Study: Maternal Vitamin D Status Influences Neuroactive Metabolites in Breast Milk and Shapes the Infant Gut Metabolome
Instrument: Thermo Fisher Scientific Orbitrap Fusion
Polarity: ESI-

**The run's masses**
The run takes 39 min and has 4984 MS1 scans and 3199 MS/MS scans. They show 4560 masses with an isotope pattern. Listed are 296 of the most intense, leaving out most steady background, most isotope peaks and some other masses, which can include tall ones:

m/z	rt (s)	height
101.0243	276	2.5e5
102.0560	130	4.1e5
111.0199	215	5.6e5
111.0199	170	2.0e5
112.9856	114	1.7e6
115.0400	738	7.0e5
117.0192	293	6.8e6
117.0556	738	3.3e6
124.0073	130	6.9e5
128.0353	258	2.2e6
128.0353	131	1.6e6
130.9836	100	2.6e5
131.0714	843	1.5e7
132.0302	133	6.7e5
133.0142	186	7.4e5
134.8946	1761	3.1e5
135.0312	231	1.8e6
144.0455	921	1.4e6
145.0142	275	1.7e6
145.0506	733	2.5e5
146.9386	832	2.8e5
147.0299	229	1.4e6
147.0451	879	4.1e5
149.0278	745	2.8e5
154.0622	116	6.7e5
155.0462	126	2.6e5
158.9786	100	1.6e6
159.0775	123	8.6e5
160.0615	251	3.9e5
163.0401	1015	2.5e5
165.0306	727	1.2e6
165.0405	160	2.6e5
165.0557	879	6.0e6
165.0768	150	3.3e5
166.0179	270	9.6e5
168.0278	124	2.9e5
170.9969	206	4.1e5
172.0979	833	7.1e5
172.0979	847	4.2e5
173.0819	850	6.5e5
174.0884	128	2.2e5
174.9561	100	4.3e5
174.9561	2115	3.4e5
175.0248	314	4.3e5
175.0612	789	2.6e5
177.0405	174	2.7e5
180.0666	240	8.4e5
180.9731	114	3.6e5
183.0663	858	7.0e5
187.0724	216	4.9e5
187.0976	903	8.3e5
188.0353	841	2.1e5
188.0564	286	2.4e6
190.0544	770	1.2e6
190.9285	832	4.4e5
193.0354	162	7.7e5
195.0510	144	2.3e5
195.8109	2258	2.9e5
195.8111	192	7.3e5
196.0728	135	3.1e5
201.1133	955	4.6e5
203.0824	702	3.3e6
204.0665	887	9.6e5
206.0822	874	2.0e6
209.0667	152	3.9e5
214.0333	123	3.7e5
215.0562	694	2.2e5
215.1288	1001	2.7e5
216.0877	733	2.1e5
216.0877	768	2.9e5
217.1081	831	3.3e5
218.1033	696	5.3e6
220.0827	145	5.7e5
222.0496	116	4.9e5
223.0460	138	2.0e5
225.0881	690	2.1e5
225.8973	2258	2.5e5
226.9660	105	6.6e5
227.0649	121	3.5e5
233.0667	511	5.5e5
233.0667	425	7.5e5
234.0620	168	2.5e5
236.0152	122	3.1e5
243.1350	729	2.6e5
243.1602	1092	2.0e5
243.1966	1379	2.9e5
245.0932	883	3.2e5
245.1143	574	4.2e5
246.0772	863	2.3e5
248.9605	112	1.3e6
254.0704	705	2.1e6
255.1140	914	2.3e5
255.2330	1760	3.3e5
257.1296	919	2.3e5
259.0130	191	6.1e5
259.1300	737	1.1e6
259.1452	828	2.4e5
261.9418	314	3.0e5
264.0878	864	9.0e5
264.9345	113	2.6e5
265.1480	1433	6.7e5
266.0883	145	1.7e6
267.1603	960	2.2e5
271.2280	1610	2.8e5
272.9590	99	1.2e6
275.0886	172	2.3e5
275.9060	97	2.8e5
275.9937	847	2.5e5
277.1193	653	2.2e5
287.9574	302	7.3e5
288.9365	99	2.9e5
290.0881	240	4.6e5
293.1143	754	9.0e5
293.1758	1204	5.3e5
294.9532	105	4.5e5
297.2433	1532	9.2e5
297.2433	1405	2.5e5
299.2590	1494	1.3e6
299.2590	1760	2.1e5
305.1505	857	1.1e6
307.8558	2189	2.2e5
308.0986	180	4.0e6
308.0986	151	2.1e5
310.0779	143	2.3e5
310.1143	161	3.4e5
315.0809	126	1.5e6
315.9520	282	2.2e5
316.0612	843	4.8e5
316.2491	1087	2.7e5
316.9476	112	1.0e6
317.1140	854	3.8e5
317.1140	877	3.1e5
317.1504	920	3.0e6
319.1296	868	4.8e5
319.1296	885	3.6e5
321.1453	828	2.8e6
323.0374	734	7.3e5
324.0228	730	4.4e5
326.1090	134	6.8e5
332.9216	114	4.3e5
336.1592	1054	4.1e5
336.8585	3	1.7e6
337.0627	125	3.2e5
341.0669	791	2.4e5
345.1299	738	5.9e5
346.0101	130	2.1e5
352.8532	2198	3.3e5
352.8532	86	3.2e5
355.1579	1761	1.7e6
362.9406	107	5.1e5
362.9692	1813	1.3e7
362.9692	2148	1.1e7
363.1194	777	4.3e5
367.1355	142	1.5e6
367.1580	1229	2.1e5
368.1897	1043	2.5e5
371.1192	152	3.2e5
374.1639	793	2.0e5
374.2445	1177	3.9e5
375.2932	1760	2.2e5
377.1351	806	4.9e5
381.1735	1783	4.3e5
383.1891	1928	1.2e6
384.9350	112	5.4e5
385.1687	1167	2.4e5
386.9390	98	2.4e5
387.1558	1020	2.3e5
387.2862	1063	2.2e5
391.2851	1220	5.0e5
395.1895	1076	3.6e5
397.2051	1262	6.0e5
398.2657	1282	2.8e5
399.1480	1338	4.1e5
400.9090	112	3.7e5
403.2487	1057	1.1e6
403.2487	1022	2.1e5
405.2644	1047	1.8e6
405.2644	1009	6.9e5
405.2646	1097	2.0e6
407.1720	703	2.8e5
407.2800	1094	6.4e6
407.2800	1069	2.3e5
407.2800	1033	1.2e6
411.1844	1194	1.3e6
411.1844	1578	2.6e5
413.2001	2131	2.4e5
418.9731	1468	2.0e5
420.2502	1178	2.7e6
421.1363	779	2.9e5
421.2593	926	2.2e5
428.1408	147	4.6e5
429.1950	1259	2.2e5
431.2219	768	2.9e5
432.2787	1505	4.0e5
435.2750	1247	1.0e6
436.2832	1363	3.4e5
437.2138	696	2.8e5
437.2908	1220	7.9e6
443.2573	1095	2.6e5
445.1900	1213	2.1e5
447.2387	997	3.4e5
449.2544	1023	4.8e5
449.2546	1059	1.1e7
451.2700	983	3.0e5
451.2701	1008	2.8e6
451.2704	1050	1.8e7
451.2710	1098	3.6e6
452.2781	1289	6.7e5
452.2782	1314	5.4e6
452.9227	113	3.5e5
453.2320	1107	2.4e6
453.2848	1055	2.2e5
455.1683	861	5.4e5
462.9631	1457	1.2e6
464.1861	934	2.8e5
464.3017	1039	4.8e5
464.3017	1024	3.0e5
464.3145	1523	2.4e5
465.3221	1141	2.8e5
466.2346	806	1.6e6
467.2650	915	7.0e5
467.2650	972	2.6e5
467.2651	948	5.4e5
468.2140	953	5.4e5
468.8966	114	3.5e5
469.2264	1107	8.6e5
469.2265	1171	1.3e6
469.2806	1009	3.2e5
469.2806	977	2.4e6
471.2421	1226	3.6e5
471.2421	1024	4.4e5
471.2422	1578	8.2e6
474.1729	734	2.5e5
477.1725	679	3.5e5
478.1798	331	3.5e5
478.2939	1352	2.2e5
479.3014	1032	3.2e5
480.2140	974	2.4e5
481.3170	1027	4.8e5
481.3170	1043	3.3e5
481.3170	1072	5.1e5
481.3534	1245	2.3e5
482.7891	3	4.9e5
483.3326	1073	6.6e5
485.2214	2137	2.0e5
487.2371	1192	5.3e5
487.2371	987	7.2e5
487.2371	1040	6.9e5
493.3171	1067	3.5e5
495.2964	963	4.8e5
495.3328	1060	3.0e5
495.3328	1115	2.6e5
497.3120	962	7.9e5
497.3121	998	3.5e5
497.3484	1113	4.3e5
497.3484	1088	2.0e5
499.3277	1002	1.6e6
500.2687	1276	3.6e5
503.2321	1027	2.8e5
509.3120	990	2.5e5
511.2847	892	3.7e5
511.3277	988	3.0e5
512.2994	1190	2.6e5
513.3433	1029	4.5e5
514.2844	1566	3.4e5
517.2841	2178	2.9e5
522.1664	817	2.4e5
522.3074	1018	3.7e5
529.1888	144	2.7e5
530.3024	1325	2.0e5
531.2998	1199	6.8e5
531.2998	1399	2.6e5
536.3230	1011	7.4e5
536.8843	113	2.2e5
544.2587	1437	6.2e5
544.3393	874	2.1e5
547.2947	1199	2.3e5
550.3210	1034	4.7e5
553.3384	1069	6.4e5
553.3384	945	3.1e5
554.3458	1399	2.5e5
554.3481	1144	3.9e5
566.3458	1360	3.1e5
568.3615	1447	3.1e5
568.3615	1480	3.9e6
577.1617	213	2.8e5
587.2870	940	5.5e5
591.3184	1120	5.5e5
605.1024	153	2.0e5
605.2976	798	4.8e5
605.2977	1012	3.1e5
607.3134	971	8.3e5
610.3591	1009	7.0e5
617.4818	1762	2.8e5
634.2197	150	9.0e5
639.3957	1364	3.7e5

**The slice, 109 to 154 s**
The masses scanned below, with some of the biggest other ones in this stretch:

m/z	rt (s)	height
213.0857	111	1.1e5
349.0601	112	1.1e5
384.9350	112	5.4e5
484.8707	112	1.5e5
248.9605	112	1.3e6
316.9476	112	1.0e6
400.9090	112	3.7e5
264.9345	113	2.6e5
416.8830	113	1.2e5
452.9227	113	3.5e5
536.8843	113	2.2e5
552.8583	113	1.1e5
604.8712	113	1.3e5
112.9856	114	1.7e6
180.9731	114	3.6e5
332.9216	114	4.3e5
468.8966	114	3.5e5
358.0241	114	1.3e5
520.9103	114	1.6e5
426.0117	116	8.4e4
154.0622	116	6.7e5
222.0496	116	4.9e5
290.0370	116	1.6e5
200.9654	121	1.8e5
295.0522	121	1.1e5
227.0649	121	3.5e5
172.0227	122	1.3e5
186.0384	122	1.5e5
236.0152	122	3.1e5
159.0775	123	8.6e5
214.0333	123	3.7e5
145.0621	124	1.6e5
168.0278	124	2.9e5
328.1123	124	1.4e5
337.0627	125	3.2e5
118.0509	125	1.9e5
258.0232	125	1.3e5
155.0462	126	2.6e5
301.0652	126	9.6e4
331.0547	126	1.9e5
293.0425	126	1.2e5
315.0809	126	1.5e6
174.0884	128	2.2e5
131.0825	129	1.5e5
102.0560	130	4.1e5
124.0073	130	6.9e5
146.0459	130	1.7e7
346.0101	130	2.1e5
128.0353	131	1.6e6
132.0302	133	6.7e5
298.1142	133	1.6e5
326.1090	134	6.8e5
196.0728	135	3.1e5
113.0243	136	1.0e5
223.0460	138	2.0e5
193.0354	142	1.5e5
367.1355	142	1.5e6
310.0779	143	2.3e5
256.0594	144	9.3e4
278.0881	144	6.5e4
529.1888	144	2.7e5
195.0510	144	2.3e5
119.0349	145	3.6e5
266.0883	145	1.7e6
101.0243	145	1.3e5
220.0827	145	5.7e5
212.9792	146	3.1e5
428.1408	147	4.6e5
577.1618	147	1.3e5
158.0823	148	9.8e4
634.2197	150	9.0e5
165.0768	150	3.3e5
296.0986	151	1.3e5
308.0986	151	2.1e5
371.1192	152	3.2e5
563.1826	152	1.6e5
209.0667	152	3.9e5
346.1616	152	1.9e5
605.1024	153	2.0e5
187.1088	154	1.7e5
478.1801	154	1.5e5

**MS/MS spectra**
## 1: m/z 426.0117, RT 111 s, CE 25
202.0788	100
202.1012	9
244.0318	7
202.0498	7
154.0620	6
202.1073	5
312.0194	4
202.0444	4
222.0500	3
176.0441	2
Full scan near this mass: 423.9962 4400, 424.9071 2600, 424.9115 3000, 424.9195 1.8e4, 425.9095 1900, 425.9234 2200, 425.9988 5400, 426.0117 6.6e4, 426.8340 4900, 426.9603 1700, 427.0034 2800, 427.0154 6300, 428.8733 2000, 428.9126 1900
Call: Unknown.

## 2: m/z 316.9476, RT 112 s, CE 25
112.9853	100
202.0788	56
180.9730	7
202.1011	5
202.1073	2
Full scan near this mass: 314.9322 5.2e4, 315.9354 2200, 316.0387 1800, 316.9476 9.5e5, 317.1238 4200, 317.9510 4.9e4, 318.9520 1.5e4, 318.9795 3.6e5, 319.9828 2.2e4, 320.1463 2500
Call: Reads as inorganic or metal-containing ion. (p = 0.80)

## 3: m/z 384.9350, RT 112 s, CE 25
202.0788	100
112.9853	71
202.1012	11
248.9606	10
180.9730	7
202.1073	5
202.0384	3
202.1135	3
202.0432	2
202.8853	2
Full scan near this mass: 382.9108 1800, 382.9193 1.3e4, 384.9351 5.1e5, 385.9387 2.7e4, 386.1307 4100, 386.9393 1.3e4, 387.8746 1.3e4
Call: Reads as inorganic or metal-containing ion. (p = 0.80)

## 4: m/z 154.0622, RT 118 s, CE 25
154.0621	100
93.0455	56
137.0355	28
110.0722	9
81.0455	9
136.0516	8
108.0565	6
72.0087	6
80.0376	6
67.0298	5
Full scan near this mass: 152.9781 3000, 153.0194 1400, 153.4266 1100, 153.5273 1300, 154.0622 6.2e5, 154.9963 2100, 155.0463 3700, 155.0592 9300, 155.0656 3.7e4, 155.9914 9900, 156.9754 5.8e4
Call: Neutral formula C6H9N3O2 ([M-H]-); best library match histidine, SMILES NC(Cc1cnc[nH]1)C(=O)O. A positional isomer or stereoisomer could give the same spectrum. Class: Organic acids and derivatives / Carboxylic acids and derivatives.
Peak formulas, by exact mass:
- 67.0298 = C3H3N2- (loss of C3H5NO2)
- 72.0087 = C2H2NO2- (loss of C4H6N2)
- 80.0376 = C4H4N2-•
- 81.0455 = C4H5N2- (loss of C2H3NO2)
- 93.0455 = C5H5N2- (loss of CH3NO2)
- 108.0565 = C5H6N3- (loss of CH2O2)
- 110.0722 = C5H8N3- (loss of CO2)
- 136.0516 = C6H6N3O- (loss of H2O)
- 137.0355 = C6H5N2O2- (loss of NH3)
- 154.0621 = C6H8N3O2- precursor

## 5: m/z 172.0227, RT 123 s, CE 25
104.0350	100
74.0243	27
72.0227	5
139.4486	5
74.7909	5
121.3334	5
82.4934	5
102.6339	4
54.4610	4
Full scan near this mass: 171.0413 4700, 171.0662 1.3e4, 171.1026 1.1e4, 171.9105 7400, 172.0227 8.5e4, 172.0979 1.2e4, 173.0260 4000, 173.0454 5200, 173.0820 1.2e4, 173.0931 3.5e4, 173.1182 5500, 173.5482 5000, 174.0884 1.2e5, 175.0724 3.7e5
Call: Tentatively SERINE, NC(CO)C(=O)O (C3H7NO3, [M-H+HCOONa]-). Another ion of the same compound would help confirm this. (p = 0.60).
Peak formulas, by exact mass:
- 74.0243 = C2H4NO2- (loss of C2H3NaO3)
- 104.0350 = C3H6NO3- (loss of CHNaO2)

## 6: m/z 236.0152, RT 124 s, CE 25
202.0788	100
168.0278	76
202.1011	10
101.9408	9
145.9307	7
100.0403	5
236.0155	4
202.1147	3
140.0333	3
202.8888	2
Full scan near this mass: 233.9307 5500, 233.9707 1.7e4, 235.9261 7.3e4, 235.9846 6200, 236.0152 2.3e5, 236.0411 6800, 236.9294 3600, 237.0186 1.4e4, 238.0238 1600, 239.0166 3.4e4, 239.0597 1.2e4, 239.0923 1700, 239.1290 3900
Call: Likely salt cluster ion: C6H8NO6Na2-. (p = 0.95)

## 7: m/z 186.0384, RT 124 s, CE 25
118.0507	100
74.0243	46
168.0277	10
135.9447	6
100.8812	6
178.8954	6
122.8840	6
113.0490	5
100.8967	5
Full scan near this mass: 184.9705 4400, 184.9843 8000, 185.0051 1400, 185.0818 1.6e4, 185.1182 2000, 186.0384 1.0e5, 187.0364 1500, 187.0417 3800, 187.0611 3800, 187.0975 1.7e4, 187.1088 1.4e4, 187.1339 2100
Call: Appears at about the same time as scan 5, and together they fit one molecule, C3H7NO3, as [M-H+HCOONa]- there and [M-H+CH3COONa]- here. That would make the ion C5H9NNaO5-.
Peak formulas, by exact mass:
- 74.0243 = C2H4NO2-
- 118.0507 = C4H8NO3- (loss of CHNaO2)
- 168.0277 = C5H7NNaO4- (loss of H2O)

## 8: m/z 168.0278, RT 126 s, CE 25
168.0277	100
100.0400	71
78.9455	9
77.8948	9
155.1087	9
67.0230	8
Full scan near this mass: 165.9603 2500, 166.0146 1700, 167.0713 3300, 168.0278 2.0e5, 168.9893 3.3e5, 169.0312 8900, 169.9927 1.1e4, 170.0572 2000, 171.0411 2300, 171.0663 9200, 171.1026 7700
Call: Likely glutamic acid, NC(CCC(=O)O)C(=O)O (C5H9NO4, [M+Na-2H]-). (p = 0.89). Likely class: Carboxylic acids and derivatives. Another ion of the same compound would help confirm this.
Peak formulas, by exact mass:
- 100.0400 = C4H6NO2- (loss of CHNaO2)
- 168.0277 = C5H7NNaO4- precursor

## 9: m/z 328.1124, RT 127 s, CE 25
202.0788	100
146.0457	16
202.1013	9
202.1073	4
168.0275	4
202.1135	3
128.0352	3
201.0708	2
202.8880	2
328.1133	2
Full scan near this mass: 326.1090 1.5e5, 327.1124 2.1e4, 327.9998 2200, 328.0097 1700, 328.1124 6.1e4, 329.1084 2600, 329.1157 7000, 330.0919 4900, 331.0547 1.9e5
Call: Tentative formulas, best first: C17H18N3O2S- 0.30.

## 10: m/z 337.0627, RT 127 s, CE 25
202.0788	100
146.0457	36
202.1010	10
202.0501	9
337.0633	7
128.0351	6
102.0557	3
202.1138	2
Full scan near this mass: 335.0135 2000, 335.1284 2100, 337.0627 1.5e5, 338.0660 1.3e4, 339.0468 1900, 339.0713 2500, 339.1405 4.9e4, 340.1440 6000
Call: No confident match or formula.

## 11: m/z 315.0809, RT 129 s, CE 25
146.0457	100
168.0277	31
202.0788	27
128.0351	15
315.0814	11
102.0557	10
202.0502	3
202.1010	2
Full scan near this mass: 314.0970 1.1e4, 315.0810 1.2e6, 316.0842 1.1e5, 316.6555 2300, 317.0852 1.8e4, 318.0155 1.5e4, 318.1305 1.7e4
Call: Unknown.

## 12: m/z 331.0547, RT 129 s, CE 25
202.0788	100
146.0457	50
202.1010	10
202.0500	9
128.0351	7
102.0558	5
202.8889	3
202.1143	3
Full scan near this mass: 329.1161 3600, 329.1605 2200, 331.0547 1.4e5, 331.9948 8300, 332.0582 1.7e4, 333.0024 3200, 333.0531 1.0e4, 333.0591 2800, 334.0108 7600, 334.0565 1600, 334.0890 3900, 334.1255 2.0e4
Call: Unassigned.

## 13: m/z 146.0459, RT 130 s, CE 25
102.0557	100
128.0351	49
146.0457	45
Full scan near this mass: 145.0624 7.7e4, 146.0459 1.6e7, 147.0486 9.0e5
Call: Likely glutamic acid, NC(CCC(=O)O)C(=O)O (C5H9NO4, [M-H]-). (p = 0.76). Likely class: Carboxylic acids and derivatives.
Possible structures for C5H9NO4 [M-H]- (probability):
- glutamic acid, NC(CCC(=O)O)C(=O)O 0.76
- something else 0.24
Peak formulas, by exact mass:
- 102.0557 = C4H8NO2- (loss of CO2)
- 128.0351 = C5H6NO3- (loss of H2O)
- 146.0457 = C5H8NO4- precursor

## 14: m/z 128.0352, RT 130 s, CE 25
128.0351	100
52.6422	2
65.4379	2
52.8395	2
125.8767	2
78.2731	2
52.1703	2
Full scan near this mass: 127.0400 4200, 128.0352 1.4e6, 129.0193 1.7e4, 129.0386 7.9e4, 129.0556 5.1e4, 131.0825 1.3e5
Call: Comes out with scan 13, which has this ion among its fragments, so it may be a piece formed before the scan. Without that clue: Composition C5H6NO3-; not identified further. Another ion of the same compound would help confirm this.

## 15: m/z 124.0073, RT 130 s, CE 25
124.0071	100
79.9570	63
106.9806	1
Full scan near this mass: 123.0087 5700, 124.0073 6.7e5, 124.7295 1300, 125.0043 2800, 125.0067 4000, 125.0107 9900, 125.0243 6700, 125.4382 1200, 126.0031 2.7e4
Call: Tentatively Taurine, NCCS(=O)(=O)O or a related isomer (C2H7NO3S, [M-H]-). (p = 0.52).
Possible structures for C2H7NO3S [M-H]- (probability):
- Taurine, NCCS(=O)(=O)O 0.48
- something else 0.52

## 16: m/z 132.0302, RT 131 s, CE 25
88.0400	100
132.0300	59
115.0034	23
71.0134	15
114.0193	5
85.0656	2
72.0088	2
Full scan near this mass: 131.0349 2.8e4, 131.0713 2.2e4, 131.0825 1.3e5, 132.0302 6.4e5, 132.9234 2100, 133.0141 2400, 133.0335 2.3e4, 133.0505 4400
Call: Composition C4H6NO4-; not identified further. (p = 1.00). Likely class: Carboxylic acids and derivatives.
Peak formulas, by exact mass:
- 71.0134 = C3H3O2- (loss of CH3NO2)
- 88.0400 = C3H6NO2- (loss of CO2)
- 114.0193 = C4H4NO3- (loss of H2O)
- 115.0034 = C4H3O4- (loss of NH3)
- 132.0300 = C4H6NO4- precursor

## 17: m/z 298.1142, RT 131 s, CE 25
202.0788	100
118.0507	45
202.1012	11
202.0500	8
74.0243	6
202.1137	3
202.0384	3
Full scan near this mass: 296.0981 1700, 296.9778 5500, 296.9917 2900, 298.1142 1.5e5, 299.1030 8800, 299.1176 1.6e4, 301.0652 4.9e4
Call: Losses from the precursor: C6H12O6 to 118.0507.

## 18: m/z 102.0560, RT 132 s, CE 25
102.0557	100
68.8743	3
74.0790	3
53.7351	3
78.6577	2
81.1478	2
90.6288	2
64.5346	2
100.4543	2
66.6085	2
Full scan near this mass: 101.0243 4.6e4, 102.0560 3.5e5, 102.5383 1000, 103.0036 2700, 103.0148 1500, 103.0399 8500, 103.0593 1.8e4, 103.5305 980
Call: Appears at about the same time as scan 13, which has this ion among its fragments, so it may be a piece broken off in the ion source. Without that clue: Composition C4H8NO2-; not identified further. Possibly formed in the source.

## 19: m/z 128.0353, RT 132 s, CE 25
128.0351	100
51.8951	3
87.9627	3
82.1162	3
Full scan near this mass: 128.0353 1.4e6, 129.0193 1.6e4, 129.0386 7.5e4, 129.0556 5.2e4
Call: Elutes with scan 13, whose fragments include this mass, so it may be a piece formed before the scan. Going by this scan only: Composition C5H6NO3-; not identified further.

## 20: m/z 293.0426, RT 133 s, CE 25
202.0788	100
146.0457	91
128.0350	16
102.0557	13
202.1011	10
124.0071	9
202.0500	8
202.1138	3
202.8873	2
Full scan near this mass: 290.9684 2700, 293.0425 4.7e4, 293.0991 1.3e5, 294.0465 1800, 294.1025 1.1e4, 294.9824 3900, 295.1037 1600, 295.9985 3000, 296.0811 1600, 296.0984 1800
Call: No confident match or formula. The spectrum may be mixed.

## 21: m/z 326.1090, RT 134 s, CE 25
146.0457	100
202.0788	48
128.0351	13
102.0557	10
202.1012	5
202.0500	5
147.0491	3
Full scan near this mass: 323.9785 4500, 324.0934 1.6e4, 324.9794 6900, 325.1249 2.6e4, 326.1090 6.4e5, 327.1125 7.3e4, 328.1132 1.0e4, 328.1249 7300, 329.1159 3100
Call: Losses from the precursor: C6H12O6 to 146.0457.

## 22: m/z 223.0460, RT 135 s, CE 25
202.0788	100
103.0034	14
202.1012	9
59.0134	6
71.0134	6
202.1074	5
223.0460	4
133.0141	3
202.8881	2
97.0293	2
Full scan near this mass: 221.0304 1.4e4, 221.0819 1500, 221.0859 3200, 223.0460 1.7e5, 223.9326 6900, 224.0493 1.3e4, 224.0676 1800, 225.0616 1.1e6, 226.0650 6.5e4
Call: Ion formula probably C7H11O8-. Much of the strong signal is not assigned to this ion.

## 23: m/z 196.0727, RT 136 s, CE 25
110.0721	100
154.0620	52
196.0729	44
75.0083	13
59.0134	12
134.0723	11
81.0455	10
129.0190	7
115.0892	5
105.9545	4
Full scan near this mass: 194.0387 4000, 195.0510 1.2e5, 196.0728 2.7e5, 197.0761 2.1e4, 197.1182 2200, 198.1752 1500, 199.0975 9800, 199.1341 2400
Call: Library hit: N-Acetylhistidine; C8H11N3O3; [M-H]-; CC(O)=NC(Cc1cnc[nH]1)C(=O)O. Regioisomers cannot be ruled out by MS2. (Organic acids and derivatives > Carboxylic acids and derivatives).
Peak formulas, by exact mass:
- 59.0134 = C2H3O2- acetate or sugar cross-ring ion
- 81.0455 = C4H5N2-
- 110.0721 = C5H8N3- (loss of C3H2O3)
- 134.0723 = C7H8N3- (loss of CH2O3)
- 154.0620 = C6H8N3O2- (loss of C2H2O)
- 196.0729 = C8H10N3O3- precursor

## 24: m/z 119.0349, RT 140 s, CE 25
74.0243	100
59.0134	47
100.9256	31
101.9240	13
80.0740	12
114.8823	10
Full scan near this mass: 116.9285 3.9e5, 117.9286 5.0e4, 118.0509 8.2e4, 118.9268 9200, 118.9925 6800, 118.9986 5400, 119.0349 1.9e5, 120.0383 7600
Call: Composition C4H7O4-; not identified further.

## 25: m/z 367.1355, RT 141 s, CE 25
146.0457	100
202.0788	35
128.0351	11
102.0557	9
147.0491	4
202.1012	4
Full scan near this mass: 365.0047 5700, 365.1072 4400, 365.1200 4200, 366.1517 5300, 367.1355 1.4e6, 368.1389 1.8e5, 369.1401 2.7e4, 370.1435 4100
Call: No annotation.

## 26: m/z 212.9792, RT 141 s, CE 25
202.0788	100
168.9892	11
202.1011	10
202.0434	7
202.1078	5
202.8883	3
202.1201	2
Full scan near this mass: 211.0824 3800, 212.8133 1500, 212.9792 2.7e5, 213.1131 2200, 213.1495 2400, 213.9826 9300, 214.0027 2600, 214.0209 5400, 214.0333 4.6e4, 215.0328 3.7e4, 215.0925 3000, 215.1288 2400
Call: Composition C4F7O2-; not identified further. Much of the strong signal is not assigned to this ion.

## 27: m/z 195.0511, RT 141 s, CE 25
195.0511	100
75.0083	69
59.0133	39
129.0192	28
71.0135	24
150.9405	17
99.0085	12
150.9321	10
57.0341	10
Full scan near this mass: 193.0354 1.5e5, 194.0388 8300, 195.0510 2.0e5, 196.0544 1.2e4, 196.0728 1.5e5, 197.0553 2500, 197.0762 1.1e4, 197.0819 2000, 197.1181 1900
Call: Tentative: Gluconic acid (C6H12O7, [M-H]-), O=C(O)C(O)C(O)C(O)C(O)CO, or a close isomer. Regioisomers cannot be ruled out by MS2. Compound class: Organic oxygen compounds / Organooxygen compounds.
Peak formulas, by exact mass:
- 57.0341 = C3H5O-
- 59.0133 = C2H3O2-
- 71.0135 = C3H3O2-
- 75.0083 = C2H3O3-
- 99.0085 = C4H3O3-
- 129.0192 = C5H5O4-
- 195.0511 = C6H11O7- precursor

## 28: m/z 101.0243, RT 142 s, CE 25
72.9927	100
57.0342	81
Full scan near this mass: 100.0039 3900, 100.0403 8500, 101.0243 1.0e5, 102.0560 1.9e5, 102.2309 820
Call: Likely formula C4H6O3 ([M-H]-, ion C4H5O3-). (p = 0.92).
Possible structures for C4H6O3 [M-H]- (probability):
- Acetoacetic acid, CC(=O)CC(=O)O 0.11
- Succinic acid semialdehyde, O=CCCC(=O)O 0.07
- 2-hydroxy-2-butenoic acid, CC=C(O)C(=O)O 0.05
- Ethyl glyoxylate, CCOC(=O)C=O 0.03
- something else 0.74
Peak formulas, by exact mass:
- 57.0342 = C3H5O- (loss of CO2)
- 72.9927 = C2HO3- (loss of C2H4)

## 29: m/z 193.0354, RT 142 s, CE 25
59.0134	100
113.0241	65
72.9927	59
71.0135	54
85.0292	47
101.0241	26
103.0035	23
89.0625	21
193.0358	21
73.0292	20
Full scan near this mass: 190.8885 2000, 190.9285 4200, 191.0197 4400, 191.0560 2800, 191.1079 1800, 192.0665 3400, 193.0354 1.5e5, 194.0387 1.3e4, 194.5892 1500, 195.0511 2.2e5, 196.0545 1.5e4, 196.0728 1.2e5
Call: Tentatively 2,3,4,5-tetrahydroxy-6-oxohexanoic acid, O=CC(O)C(O)C(O)C(O)C(=O)O or a related isomer (C6H10O7, [M-H]-). (p = 0.65). Likely class: Organooxygen compounds.
Possible structures for C6H10O7 [M-H]- (probability):
- 2,3,4,5-tetrahydroxy-6-oxohexanoic acid, O=CC(O)C(O)C(O)C(O)C(=O)O 0.49
- Glucuronic acid, O=C(O)C1OC(O)C(O)C(O)C1O 0.14
- something else 0.37
Peak formulas, by exact mass:
- 59.0134 = C2H3O2-
- 71.0135 = C3H3O2-
- 72.9927 = C2HO3-
- 73.0292 = C3H5O2-
- 85.0292 = C4H5O2-
- 101.0241 = C4H5O3- (loss of C2H4O4)
- 103.0035 = C3H3O4- (loss of C3H6O3)
- 113.0241 = C5H5O3- (loss of CH4O4)
- 193.0358 = C6H9O7- precursor

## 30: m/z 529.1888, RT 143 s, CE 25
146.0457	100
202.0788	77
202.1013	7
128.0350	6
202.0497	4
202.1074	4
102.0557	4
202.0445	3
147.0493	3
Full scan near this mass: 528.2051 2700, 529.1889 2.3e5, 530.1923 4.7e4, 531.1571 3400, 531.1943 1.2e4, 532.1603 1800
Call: Unknown.

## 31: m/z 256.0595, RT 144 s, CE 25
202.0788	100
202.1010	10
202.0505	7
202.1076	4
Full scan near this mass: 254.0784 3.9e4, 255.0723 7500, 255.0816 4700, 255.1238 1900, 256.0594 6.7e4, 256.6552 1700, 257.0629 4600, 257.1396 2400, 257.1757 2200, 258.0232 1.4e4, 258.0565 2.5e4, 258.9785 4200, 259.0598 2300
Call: Composition C8H15ClNO6-; not identified further. Another ion of the same compound would help confirm this. Much of the strong signal is not assigned to this ion.

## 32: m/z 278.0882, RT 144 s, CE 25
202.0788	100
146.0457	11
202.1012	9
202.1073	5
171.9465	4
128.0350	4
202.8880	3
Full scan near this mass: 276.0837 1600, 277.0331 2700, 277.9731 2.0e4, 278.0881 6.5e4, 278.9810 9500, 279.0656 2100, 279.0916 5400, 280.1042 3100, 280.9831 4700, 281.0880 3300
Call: Losses from the precursor: C5H8O4 to 146.0457.

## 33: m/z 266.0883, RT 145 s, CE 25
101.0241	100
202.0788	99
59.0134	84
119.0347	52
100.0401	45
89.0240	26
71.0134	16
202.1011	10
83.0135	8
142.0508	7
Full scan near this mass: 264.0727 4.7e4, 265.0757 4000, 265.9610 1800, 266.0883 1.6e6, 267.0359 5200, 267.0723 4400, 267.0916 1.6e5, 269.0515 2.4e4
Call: Elutes with scan 31, and the two masses fit one molecule, C8H15NO6, as [M+Cl]- there and [M+HCOO]- here. That would make the ion C9H16NO8-.
Peak formulas, by exact mass:
- 59.0134 = C2H3O2-
- 71.0134 = C3H3O2-
- 83.0135 = C4H3O2-
- 89.0240 = C3H5O3-
- 100.0401 = C4H6NO2-
- 101.0241 = C4H5O3-
- 119.0347 = C4H7O4-
- 142.0508 = C6H8NO3-

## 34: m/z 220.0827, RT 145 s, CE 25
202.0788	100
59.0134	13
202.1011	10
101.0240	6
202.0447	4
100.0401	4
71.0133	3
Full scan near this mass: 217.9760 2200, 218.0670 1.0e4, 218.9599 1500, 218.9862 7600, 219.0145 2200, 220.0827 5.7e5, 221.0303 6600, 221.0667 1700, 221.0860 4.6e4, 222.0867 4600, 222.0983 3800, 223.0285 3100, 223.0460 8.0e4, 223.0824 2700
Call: Elutes with scan 31, and together they fit one molecule, C8H15NO6, as [M+Cl]- there and [M-H]- here. That would make the ion C8H14NO6-.

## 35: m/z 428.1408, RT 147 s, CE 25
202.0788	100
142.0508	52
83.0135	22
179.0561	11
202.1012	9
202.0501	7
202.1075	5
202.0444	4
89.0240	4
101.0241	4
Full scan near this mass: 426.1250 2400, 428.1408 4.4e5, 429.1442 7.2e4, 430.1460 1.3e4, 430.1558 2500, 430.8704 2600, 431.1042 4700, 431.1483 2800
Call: Unassigned.

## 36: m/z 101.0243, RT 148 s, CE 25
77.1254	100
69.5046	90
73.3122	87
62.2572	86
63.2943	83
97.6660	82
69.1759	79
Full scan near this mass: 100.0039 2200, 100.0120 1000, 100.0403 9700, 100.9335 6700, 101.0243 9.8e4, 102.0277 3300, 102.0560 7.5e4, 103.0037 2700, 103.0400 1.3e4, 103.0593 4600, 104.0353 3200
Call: Composition C4H5O3-; not identified further. A better scan would help confirm this. Much of the strong signal is not assigned to this ion.

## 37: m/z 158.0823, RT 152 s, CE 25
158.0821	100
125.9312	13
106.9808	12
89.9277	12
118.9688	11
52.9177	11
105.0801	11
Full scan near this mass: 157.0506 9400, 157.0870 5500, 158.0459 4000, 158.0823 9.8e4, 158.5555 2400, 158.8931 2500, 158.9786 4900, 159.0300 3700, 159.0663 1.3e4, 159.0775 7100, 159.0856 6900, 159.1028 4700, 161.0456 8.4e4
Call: Ion formula probably C7H12NO3-. A better scan would help confirm this.

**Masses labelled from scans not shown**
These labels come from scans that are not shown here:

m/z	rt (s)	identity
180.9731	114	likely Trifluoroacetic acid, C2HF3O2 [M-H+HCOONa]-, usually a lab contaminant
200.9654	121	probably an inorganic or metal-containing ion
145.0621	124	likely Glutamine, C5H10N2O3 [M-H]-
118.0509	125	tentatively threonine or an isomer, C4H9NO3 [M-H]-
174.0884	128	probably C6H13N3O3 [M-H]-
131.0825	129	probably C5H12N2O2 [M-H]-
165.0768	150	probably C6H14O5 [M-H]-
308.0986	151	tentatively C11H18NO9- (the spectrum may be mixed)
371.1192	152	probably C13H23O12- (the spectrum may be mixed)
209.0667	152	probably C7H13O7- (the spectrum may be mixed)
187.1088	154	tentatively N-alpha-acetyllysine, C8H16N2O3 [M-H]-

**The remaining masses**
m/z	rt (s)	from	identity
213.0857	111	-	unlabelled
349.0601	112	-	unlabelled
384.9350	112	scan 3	probably an inorganic or metal-containing ion
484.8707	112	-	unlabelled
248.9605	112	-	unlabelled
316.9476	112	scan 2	probably an inorganic or metal-containing ion
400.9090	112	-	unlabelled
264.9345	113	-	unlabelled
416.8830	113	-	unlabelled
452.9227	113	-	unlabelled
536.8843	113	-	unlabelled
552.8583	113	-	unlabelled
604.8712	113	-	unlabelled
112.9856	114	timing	probably [M-H]- of the molecule that gives 180.9731 (likely Trifluoroacetic acid), usually a lab contaminant
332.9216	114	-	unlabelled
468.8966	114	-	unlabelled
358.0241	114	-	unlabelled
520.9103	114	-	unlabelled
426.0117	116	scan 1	unlabelled
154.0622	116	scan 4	putatively histidine, C6H9N3O2 [M-H]-
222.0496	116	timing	probably [M-H+HCOONa]- of the molecule that gives 154.0622 (putatively histidine)
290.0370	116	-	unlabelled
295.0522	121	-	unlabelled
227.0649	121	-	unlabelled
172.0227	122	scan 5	tentatively SERINE, C3H7NO3 [M-H+HCOONa]-
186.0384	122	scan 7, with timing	probably [M-H+CH3COONa]- of the molecule that gives 172.0227 (tentatively SERINE)
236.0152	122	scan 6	probably a salt cluster ion
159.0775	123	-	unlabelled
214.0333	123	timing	probably [M-H+HCOONa]- of the molecule that gives 168.0278 (likely glutamic acid)
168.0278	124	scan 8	likely glutamic acid, C5H9NO4 [M+Na-2H]-
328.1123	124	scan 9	unlabelled
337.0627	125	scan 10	unlabelled
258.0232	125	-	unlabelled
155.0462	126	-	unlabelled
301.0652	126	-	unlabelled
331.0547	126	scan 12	unlabelled
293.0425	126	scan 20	unlabelled
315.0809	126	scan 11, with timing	probably [2M+Na-2H]- of the molecule that gives 146.0459 (likely glutamic acid)
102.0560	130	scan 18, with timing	C4H8NO2-, probably an in-source fragment of the molecule that gives 146.0459 (likely glutamic acid)
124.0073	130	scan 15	tentatively Taurine or an isomer, C2H7NO3S [M-H]-
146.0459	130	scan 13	likely glutamic acid, C5H9NO4 [M-H]-
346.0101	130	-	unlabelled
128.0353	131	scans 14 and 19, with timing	C5H6NO3-, probably an in-source fragment of the molecule that gives 146.0459 (likely glutamic acid)
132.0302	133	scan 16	C4H6NO4-
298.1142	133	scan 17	unlabelled
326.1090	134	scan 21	unlabelled
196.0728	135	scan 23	putatively N-Acetylhistidine, C8H11N3O3 [M-H]-
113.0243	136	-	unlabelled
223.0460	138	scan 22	tentatively C7H11O8- (the spectrum may be mixed)
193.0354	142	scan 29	tentatively 2,3,4,5-tetrahydroxy-6-oxohexanoic acid or an isomer, C6H10O7 [M-H]-
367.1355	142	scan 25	unlabelled
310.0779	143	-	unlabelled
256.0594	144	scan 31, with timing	probably [M+Cl]- of the molecule that gives 266.0883 (C8H15NO6)
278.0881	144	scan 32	unlabelled
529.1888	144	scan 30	unlabelled
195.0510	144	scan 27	tentatively Gluconic acid or an isomer, C6H12O7 [M-H]-
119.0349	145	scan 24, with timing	C4H7O4-, probably an in-source fragment of the molecule that gives 266.0883 (C8H15NO6)
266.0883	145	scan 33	C9H16NO8-, which with 220.0827, 256.0594, 101.0243 and 119.0349 fits [M+HCOO]- of C8H15NO6
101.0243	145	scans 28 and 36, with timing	C4H5O3-, probably an in-source fragment of the molecule that gives 266.0883 (C8H15NO6)
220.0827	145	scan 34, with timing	probably [M-H]- of the molecule that gives 266.0883 (C8H15NO6)
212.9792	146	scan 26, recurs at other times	probably C4F7O2- (the spectrum may be mixed) (perhaps background, or a peak's tail)
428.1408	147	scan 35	unlabelled
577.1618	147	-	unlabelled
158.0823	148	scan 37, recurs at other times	tentatively C7H12NO3- (perhaps background, or a peak's tail)
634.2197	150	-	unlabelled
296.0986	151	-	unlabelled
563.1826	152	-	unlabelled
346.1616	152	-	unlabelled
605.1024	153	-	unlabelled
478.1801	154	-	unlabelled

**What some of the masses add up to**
- At 114 s, 2 masses probably come from one molecule, likely Trifluoroacetic acid (C2HF3O2), usually a lab contaminant: 180.9731 [M-H+HCOONa]- and 112.9856 [M-H]-.
- At 116 s, 2 masses probably come from one molecule, putatively histidine (C6H9N3O2): 154.0622 [M-H]- and 222.0496 [M-H+HCOONa]-.
- At 122 s, 2 masses probably come from one molecule, tentatively SERINE (C3H7NO3): 172.0227 [M-H+HCOONa]- and 186.0384 [M-H+CH3COONa]-.
- At 124 s, 2 masses probably come from one molecule, likely glutamic acid (C5H9NO4): 168.0278 [M+Na-2H]- and 214.0333 [M-H+HCOONa]-.
- At 130 s, 4 masses probably come from one molecule, likely glutamic acid (C5H9NO4): 146.0459 [M-H]-, 315.0809 [2M+Na-2H]-, 102.0560 fragment and 128.0353 fragment.
- At 145 s, 5 masses probably come from one molecule, C8H15NO6: 266.0883 [M+HCOO]-, 220.0827 [M-H]-, 256.0594 [M+Cl]-, 101.0243 fragment and 119.0349 fragment.